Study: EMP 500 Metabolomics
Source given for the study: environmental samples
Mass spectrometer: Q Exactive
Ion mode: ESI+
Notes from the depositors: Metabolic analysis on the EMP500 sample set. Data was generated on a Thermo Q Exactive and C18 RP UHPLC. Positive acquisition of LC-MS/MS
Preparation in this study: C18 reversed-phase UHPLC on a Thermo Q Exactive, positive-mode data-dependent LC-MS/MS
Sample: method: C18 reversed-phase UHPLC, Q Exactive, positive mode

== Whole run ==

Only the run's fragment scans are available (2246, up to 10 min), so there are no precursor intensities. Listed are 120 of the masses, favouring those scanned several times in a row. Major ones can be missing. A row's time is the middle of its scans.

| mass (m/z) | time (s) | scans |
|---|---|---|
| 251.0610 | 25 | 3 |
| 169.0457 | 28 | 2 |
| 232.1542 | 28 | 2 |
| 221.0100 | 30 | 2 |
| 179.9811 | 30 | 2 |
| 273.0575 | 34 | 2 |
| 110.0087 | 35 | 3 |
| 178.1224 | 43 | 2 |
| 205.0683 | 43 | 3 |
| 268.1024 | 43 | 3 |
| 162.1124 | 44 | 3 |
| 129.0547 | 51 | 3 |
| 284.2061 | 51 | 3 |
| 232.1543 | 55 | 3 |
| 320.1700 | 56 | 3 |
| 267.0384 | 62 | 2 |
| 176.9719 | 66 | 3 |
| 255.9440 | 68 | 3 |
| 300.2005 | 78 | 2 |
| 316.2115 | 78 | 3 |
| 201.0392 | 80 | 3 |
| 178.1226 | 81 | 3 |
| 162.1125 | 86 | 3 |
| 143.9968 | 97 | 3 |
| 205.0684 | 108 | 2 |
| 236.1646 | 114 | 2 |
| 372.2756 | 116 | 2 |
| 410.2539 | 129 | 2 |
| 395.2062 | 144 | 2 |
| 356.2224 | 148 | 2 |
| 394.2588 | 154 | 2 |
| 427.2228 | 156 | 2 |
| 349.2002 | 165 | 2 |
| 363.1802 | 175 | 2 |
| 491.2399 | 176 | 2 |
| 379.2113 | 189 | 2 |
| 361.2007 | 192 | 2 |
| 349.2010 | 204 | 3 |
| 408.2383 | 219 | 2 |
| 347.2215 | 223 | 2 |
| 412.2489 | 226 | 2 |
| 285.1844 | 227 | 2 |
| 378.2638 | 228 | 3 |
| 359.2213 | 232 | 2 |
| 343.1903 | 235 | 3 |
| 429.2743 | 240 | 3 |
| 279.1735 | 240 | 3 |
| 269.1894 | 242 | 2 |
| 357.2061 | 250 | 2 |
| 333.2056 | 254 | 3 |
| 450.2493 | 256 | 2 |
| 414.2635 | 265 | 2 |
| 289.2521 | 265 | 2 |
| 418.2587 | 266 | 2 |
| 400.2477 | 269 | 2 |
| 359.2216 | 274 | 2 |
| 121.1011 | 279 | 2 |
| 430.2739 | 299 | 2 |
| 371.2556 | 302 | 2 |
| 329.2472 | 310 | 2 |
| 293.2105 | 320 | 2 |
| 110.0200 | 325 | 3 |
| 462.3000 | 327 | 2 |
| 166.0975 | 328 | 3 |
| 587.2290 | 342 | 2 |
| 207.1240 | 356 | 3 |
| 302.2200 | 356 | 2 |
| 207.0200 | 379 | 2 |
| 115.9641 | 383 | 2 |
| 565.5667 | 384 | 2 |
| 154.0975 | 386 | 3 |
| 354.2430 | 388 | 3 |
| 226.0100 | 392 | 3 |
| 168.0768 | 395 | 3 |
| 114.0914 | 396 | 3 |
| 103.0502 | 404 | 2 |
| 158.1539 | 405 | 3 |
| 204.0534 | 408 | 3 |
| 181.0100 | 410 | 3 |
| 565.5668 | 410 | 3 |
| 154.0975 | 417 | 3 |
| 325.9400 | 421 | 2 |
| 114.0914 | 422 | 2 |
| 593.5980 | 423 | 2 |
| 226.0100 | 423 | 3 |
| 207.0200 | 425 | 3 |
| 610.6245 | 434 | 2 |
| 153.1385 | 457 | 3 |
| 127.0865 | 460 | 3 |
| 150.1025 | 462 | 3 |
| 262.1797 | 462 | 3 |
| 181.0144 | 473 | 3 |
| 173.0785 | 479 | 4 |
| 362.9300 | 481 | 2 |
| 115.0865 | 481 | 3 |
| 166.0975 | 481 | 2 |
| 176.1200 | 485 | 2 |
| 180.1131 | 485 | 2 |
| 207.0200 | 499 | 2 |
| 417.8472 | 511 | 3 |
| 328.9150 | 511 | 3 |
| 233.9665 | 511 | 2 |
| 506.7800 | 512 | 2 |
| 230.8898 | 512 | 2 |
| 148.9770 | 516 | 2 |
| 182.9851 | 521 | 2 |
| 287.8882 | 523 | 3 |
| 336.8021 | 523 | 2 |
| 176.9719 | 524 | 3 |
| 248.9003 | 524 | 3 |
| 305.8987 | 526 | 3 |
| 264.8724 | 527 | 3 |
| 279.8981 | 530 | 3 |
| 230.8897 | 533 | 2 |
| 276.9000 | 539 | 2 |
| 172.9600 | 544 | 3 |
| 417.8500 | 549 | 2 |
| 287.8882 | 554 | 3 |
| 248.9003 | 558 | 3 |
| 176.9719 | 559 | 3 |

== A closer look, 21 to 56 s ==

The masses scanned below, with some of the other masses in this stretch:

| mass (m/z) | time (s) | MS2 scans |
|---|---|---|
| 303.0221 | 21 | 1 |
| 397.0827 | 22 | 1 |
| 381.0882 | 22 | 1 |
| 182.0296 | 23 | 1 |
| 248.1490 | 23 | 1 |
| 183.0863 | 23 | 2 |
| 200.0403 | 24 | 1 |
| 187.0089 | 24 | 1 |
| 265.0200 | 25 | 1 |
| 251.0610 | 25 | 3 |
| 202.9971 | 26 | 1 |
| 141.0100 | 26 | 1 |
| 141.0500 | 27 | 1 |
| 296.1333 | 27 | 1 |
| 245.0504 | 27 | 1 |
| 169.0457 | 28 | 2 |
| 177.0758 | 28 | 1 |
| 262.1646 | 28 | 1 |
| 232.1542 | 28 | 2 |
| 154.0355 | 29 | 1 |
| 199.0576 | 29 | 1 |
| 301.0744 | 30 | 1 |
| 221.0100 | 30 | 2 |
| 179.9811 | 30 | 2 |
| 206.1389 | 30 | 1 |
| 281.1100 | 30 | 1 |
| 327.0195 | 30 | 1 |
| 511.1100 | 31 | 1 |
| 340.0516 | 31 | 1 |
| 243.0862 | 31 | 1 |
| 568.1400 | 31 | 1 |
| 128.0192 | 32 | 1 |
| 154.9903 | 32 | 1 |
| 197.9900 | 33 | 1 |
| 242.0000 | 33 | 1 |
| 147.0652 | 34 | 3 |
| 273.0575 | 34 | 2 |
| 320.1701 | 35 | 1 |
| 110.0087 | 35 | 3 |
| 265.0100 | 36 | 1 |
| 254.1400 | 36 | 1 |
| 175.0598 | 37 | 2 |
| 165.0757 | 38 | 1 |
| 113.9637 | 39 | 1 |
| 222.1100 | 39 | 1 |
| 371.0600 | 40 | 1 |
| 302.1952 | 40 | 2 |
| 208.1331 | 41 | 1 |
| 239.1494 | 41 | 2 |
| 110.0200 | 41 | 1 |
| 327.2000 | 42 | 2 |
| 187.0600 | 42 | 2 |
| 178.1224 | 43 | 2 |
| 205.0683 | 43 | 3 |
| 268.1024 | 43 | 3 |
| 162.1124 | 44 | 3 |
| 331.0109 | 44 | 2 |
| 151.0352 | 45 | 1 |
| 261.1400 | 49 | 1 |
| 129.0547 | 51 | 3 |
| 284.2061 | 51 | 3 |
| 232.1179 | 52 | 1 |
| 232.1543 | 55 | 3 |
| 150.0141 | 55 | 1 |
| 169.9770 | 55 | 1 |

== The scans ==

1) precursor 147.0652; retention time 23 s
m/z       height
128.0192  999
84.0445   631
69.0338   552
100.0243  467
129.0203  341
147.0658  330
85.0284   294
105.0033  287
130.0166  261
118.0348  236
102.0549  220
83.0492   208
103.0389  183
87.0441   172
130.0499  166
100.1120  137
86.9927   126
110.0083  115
Composition C6H11O4+; not identified further. Much of the strong signal is not assigned to this ion.

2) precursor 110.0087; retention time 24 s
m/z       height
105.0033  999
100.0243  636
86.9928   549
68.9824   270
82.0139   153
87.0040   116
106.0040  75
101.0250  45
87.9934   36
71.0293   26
Reads as magnesium adduct ion (MgC3H4NO2+). (p = 0.96)

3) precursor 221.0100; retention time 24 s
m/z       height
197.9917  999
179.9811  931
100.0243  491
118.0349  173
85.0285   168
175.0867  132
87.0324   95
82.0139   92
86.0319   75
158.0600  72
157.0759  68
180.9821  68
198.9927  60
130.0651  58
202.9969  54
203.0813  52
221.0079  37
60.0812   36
By mass alone: 85.0285 C4H5O2+. Commonly read as 85.0285 (the acylcarnitine marker), though other structures fit. No confident formula. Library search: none.

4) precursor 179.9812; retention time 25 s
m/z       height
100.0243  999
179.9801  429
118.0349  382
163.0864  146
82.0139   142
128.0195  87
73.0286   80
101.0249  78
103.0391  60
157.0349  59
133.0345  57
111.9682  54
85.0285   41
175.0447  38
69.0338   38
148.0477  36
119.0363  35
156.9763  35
Mass differences fit SO3 to 100.0243. No confident formula. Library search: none.

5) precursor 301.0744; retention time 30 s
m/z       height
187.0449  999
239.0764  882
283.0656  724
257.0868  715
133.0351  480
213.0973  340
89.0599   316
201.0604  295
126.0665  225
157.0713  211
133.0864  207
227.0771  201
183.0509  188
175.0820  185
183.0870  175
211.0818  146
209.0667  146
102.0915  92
By mass alone: 133.0864 C6H13O3+, 89.0599 C4H9O2+. Commonly read as 133.0864 (polyethylene glycol unit), 89.0599 (polyethylene glycol unit), though other structures fit. No confident formula. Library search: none.

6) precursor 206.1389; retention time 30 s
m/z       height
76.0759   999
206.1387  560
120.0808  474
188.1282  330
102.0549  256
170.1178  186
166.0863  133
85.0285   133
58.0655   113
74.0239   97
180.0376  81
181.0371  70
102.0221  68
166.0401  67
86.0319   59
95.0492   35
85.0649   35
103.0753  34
[M+H]+ of C9H19NO4, probably Dexpanthenol, CC(C)(CO)C(O)C(=O)NCCCO. (p = 0.81).
Peak assignments: 206.1387 C9H20NO4+ (precursor); 188.1282 C9H18NO3+ (H2O lost); 170.1178 C9H16NO2+ (2 H2O lost); 120.0808 C8H10N+; 102.0549 C4H8NO2+ (*C(=O)NCCCO); 85.0285 C4H5O2+; 76.0759 C3H10NO+; 74.0239 C2H4NO2+; 58.0655 C3H8N+
Candidates for C9H19NO4 [M+H]+, with the chance of each: Dexpanthenol, CC(C)(CO)C(O)C(=O)NCCCO (0.81); none of these (0.19)

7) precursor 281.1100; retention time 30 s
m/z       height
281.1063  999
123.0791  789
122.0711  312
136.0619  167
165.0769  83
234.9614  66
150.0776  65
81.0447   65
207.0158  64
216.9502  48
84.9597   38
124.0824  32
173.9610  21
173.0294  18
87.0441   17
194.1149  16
By mass alone: 150.0776 C6H8N5+, 136.0619 C5H6N5+, 81.0447 C4H5N2+. Commonly read as 136.0619 (protonated adenine), though other structures fit. No confident formula. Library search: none.

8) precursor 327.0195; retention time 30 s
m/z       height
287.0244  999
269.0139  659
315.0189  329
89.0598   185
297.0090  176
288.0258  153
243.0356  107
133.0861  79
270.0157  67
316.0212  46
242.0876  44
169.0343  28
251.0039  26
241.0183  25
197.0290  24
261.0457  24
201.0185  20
Mass differences fit CH2O to 297.0090. Formula candidates: C9H11O13+ 0.50; C13H12ClN2O4S+ 0.10. Assuming C9H11O13+: assigned ions: 297.0090 C8H9O12+, 269.0139 C7H9O11+, 243.0356 C6H11O10+. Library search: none.

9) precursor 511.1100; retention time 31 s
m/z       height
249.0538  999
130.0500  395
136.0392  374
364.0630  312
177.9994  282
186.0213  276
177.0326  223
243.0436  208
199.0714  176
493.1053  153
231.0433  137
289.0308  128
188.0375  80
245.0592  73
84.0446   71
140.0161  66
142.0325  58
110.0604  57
By mass alone: 130.0500 C5H8NO3+, 110.0604 C6H8NO+, 84.0446 C4H6NO+. No confident formula. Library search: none.

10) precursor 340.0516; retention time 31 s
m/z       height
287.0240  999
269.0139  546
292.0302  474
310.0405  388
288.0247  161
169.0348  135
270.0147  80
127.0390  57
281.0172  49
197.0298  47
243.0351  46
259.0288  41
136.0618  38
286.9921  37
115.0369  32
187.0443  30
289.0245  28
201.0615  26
Mass differences fit CH2O to 310.0405. By mass alone: 127.0390 C6H7O3+. No confident formula. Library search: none.

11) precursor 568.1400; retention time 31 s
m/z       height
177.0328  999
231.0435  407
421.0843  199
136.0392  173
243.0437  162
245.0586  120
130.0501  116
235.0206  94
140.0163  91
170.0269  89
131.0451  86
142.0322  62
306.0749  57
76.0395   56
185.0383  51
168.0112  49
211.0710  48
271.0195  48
By mass alone: 130.0501 C5H8NO3+, 76.0395 C2H6NO2+. No confident formula. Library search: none.

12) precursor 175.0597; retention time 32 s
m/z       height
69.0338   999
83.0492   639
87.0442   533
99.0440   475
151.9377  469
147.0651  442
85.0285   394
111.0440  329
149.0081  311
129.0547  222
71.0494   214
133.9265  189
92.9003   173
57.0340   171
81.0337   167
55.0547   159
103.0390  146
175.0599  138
Likely formula C7H10O5 ([M+H]+, ion C7H11O5+). (p = 0.71).
Peak assignments: 175.0599 C7H11O5+ (precursor); 147.0651 C6H11O4+ (CO lost); 129.0547 C6H9O3+ (CH2O2 lost); 111.0440 C6H7O2+ (CH2O2 + H2O lost); 103.0390 C4H7O3+ (C3H4O2 lost); 99.0440 C5H7O2+ (C2H4O3 lost); 87.0442 C4H7O2+ (C3H4O3 lost); 85.0285 C4H5O2+ (C3H6O3 lost); 83.0492 C5H7O+ (C2H4O4 lost); 81.0337 C5H5O+ (C2H6O4 lost); 71.0494 C4H7O+; 69.0338 C4H5O+; 57.0340 C3H5O+; 55.0547 C4H7+
Candidates, with the chance of each: O=COC1COC2C(O)COC12 as [M+H]+ (0.41); [2-(3,4-dihydroxyoxolan-2-yl)-2-hydroxyethyl] formate, O=COCC(O)C1OCC(O)C1O as [M+H-H2O]+ (0.06); 3,5,10,11-tetraoxatricyclo[6.2.1.02,6]undecan-7-ol, OC1C2COC(O2)C2OCOC12 as [M+H]+ (0.06); none of these (0.47)

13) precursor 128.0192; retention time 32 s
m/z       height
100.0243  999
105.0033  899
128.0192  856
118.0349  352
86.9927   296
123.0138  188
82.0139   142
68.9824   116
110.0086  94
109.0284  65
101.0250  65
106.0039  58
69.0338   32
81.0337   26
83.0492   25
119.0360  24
Reads as magnesium adduct ion (MgC3H6NO3+). (p = 0.73)

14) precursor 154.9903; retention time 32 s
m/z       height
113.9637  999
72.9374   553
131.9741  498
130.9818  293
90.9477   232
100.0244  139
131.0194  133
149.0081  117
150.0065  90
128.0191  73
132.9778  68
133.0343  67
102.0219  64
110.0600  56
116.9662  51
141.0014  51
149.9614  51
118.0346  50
Reads as inorganic or metal-containing ion. (p = 0.80)

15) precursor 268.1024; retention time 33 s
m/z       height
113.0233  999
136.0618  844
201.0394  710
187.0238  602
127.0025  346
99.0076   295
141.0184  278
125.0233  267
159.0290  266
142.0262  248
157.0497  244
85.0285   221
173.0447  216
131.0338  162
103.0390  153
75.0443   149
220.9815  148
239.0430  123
Ion formula probably C9H18NO8+. The call may need more than this one scan. (p = 0.76).
Peak assignments: 201.0394 C8H9O6+; 187.0238 C7H7O6+; 173.0447 C7H9O5+; 159.0290 C6H7O5+; 157.0497 C7H9O4+; 142.0262 C6H6O4+•; 141.0184 C6H5O4+; 131.0338 C5H7O4+; 127.0025 C5H3O4+; 125.0233 C6H5O3+; 113.0233 C5H5O3+; 103.0390 C4H7O3+; 99.0076 C4H3O3+; 85.0285 C4H5O2+; 75.0443 C3H7O2+

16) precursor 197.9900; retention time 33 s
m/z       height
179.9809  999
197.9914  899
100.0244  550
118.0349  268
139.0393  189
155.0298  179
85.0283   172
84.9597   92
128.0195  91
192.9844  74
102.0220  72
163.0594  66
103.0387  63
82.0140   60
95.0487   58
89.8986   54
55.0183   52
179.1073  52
Mass differences fit H2O to 179.9809. No confident formula. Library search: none.

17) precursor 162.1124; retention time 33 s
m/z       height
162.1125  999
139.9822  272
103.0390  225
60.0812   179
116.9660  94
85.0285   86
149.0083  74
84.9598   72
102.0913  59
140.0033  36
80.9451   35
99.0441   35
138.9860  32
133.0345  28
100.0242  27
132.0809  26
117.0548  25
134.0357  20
Composition C7H16NO3+; not identified further.

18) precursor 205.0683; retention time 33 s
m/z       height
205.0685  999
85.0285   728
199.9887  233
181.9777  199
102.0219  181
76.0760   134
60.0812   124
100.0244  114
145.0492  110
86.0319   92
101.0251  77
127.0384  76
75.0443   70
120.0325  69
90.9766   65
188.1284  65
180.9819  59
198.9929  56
Ion formula probably C6H14NaO6+. This scan alone may not settle the call.

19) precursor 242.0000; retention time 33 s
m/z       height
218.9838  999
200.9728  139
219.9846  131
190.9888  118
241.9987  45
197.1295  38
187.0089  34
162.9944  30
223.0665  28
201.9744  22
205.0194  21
Reads as inorganic or metal-containing ion. (p = 0.80)

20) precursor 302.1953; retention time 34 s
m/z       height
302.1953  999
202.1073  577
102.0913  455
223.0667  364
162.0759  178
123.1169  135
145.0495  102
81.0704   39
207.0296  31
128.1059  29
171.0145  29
Tentatively CC1(C)CC(O)CC(C)(C)N1CCOC(=O)CCC(=O)O (C15H27NO5, [M+H]+). (p = 0.56).
Peak assignments: 302.1953 C15H28NO5+ (precursor); 202.1073 C9H16NO4+; 162.0759 C6H12NO4+; 145.0495 C6H9O4+; 123.1169 C9H15+; 102.0913 C5H12NO+; 81.0704 C6H9+
Candidates for C15H27NO5 [M+H]+, with the chance of each: CC1(C)CC(O)CC(C)(C)N1CCOC(=O)CCC(=O)O (0.56); CC1(C)CC(OC(=O)CCC(=O)O)CC(C)(C)N1CCO (0.05); none of these (0.39)

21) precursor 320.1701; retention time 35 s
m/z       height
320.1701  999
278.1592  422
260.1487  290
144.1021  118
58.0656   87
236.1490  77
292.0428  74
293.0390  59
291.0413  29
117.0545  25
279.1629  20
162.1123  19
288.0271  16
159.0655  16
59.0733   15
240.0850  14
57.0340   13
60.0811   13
Likely formula C14H25NO7 ([M+H]+, ion C14H26NO7+). (p = 0.79).
Peak assignments: 320.1701 C14H26NO7+ (precursor); 278.1592 C12H24NO6+ (C2H2O lost); 260.1487 C12H22NO5+ (C2H4O2 lost); 236.1490 C10H22NO5+ (C4H4O2 lost); 162.1123 C7H16NO3+; 144.1021 C7H14NO2+; 117.0545 C5H9O3+; 58.0656 C3H8N+
Candidates for C14H25NO7 [M+H]+, with the chance of each: 4-(2,3-diacetyloxypropoxy)-2-(trimethylazaniumyl)butanoate, CC(=O)OCC(COCCC(C(=O)[O-])[N+](C)(C)C)OC(C)=O (0.48); none of these (0.52)

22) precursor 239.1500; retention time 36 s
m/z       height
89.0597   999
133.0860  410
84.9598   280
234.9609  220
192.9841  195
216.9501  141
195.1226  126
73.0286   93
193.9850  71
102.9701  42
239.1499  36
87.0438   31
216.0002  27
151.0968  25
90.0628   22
[M+H]+ of C10H22O6; probably pentaethylene glycol, OCCOCCOCCOCCOCCO or a near isomer. (p = 0.82).
Peak assignments: 239.1499 C10H23O6+ (precursor); 195.1226 C8H19O5+ (C2H4O lost); 133.0860 C6H13O3+; 89.0597 C4H9O2+; 73.0286 C3H5O2+
Candidates for C10H22O6 [M+H]+, with the chance of each: pentaethylene glycol, OCCOCCOCCOCCOCCO (0.43); none of these (0.57)

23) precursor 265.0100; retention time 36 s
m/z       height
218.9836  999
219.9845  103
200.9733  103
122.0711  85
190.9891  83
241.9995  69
Reads as inorganic or metal-containing ion. (p = 0.80)

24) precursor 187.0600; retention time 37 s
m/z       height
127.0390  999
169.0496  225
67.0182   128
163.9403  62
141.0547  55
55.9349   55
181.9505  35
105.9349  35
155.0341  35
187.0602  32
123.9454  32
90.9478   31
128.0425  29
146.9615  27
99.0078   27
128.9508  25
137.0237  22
Likely formula C8H10O5 ([M+H]+, ion C8H11O5+). (p = 0.91).
Peak assignments: 187.0602 C8H11O5+ (precursor); 169.0496 C8H9O4+ (H2O lost); 141.0547 C7H9O3+ (CH2O2 lost); 127.0390 C6H7O3+ (C2H4O2 lost); 67.0182 C4H3O+
Candidates for C8H10O5 [M+H]+, with the chance of each: methyl 2-(3-methoxy-5-oxo-2H-furan-2-yl)acetate, COC(=O)CC1OC(=O)C=C1OC (0.17); Kjellmanianone, COC(=O)C1(O)CC(OC)=CC1=O (0.10); COC(=O)C1CC(OC)=CC(=O)O1 (in silico) (0.04); methyl 2-(4-hydroxy-3-methyl-5-oxo-2H-furan-2-yl)acetate, COC(=O)CC1OC(=O)C(O)=C1C (0.04); none of these (0.65)

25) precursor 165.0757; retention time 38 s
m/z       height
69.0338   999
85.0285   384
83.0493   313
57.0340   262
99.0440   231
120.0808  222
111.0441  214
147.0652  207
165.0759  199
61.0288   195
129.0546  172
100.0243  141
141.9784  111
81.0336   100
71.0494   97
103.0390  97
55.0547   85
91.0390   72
Tentative: Mannitol (C6H14O6, [M+H-H2O]+), OCC(O)C(O)C(O)C(O)CO, or a close isomer. A positional isomer or stereoisomer could give the same spectrum.
Peak assignments: 165.0759 C6H13O5+ (precursor); 147.0652 C6H11O4+ (H2O lost); 129.0546 C6H9O3+ (2 H2O lost); 111.0441 C6H7O2+ (3 H2O lost); 103.0390 C4H7O3+ (C2H6O2 lost); 99.0440 C5H7O2+; 91.0390 C3H7O3+ (C3H6O2 lost); 85.0285 C4H5O2+; 83.0493 C5H7O+; 81.0336 C5H5O+; 71.0494 C4H7O+ (C2H6O4 lost); 69.0338 C4H5O+; 61.0288 C2H5O2+; 57.0340 C3H5O+; 55.0547 C4H7+

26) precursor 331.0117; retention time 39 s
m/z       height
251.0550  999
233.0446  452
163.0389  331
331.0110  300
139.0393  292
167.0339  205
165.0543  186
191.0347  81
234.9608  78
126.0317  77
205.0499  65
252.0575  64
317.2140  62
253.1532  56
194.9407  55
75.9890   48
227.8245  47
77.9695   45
Likely formula C12H10O9S ([M+H]+, ion C12H11O9S+). (p = 0.97). Class: Organic sulfuric acids and derivatives.
Peak assignments: 331.0110 C12H11O9S+ (precursor); 251.0550 C12H11O6+ (SO3 lost); 233.0446 C12H9O5+ (H2O4S lost); 205.0499 C11H9O4+; 191.0347 C10H7O4+; 167.0339 C8H7O4+; 165.0543 C9H9O3+; 163.0389 C9H7O3+; 139.0393 C7H7O3+
Candidates for C12H10O9S [M+H]+, with the chance of each: O=S(=O)(O)Oc1cc(O)c(-c2c(O)cc(O)cc2O)c(O)c1 (0.41); O=S(=O)(O)Oc1cc(O)cc(O)c1-c1c(O)cc(O)cc1O (in silico) (0.08); none of these (0.51)

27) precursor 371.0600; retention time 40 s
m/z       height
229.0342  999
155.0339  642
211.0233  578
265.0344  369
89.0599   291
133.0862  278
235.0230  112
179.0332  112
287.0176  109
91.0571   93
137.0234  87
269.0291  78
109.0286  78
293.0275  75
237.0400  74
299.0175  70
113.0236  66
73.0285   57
Composition C15H15O11+; not identified further. (p = 0.94).
Peak assignments: 269.0291 C11H9O8+; 265.0344 C12H9O7+; 237.0400 C11H9O6+; 235.0230 C11H7O6+; 229.0342 C9H9O7+; 211.0233 C9H7O6+; 179.0332 C9H7O4+; 155.0339 C7H7O4+; 137.0234 C7H5O3+; 113.0236 C5H5O3+; 109.0286 C6H5O2+; 89.0599 C4H9O2+; 73.0285 C3H5O2+

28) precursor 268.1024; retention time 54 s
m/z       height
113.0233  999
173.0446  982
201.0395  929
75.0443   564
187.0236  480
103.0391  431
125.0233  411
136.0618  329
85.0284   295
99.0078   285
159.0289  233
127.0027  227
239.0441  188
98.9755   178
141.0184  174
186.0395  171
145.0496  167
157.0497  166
Likely formula C9H14O8 ([M+NH4]+, ion C9H18NO8+). (p = 0.98).
Peak assignments: 201.0395 C8H9O6+; 187.0236 C7H7O6+; 186.0395 C7H8NO5+; 173.0446 C7H9O5+; 159.0289 C6H7O5+; 157.0497 C7H9O4+; 145.0496 C6H9O4+; 141.0184 C6H5O4+; 127.0027 C5H3O4+; 125.0233 C6H5O3+; 113.0233 C5H5O3+; 103.0391 C4H7O3+; 99.0078 C4H3O3+; 85.0284 C4H5O2+; 75.0443 C3H7O2+

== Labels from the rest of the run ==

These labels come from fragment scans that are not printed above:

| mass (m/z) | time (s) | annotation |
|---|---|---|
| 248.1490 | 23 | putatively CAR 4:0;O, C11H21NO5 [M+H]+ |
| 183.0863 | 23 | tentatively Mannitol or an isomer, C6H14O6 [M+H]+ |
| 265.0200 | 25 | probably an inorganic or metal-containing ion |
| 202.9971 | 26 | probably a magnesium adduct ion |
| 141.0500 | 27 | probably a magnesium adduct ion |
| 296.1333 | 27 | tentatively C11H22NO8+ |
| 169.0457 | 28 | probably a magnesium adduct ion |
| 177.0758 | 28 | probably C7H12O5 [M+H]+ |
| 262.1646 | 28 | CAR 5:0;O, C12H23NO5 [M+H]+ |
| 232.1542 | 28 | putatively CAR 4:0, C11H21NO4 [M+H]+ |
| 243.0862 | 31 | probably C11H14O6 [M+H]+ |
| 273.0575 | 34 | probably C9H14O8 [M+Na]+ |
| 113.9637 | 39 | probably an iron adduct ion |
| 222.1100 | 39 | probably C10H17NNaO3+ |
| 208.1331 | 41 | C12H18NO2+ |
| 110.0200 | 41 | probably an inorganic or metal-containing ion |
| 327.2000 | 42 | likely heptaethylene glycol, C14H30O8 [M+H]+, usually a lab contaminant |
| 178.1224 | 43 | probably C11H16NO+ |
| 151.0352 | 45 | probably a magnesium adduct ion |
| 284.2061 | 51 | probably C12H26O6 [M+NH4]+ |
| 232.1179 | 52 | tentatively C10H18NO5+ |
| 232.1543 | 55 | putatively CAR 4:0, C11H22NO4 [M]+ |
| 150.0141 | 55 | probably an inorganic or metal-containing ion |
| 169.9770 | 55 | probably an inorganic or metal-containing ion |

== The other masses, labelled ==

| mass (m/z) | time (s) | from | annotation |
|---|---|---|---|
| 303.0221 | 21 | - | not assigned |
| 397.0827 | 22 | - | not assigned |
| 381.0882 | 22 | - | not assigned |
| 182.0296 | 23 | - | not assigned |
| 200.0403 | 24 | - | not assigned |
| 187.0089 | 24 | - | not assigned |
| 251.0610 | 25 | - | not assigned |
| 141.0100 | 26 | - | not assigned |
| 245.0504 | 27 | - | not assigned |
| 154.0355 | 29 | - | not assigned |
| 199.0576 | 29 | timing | probably [M+Na]+ of the molecule that gives 177.0758 (C7H12O5) |
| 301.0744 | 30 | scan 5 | not assigned |
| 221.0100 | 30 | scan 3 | not assigned |
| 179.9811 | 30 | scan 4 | not assigned |
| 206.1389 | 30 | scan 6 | likely Dexpanthenol, C9H19NO4 [M+H]+ |
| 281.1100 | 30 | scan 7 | not assigned |
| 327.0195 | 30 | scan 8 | not assigned |
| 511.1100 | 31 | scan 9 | not assigned |
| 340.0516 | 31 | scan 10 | not assigned |
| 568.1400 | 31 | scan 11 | not assigned |
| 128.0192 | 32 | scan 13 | probably a magnesium adduct ion |
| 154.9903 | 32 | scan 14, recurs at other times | probably an inorganic or metal-containing ion (perhaps background, or a peak's tail) |
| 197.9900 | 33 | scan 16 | not assigned |
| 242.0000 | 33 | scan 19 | probably an inorganic or metal-containing ion |
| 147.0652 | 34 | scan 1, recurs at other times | probably C6H11O4+ (the spectrum may be mixed) (perhaps background, or a peak's tail) |
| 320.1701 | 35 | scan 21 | probably C14H25NO7 [M+H]+ |
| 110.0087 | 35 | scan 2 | probably a magnesium adduct ion |
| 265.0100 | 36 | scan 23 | probably an inorganic or metal-containing ion |
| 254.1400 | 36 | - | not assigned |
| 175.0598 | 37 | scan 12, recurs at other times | probably C7H10O5 [M+H]+ (perhaps background, or a peak's tail) |
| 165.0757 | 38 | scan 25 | tentatively Mannitol or an isomer, C6H14O6 [M+H-H2O]+ |
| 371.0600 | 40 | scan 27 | C15H15O11+ |
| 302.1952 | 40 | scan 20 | tentatively CC1(C)CC(O)CC(C)(C)N1CCOC(=O)CCC(=O)O, C15H27NO5 [M+H]+, usually a lab contaminant |
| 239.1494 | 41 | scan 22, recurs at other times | likely pentaethylene glycol or an isomer, C10H22O6 [M+H]+, usually a lab contaminant (perhaps background, or a peak's tail) |
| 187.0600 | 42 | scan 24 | probably C8H10O5 [M+H]+ |
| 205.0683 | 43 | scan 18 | tentatively C6H14NaO6+ |
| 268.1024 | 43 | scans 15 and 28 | probably C9H14O8 [M+NH4]+ |
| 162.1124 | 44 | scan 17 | probably C7H16NO3+ |
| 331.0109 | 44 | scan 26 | probably C12H10O9S [M+H]+ |
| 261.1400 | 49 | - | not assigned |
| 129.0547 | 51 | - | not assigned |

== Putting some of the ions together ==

- At 28 s, 2 masses probably come from one molecule, C7H12O5: 177.0758 [M+H]+ and 199.0576 [M+Na]+.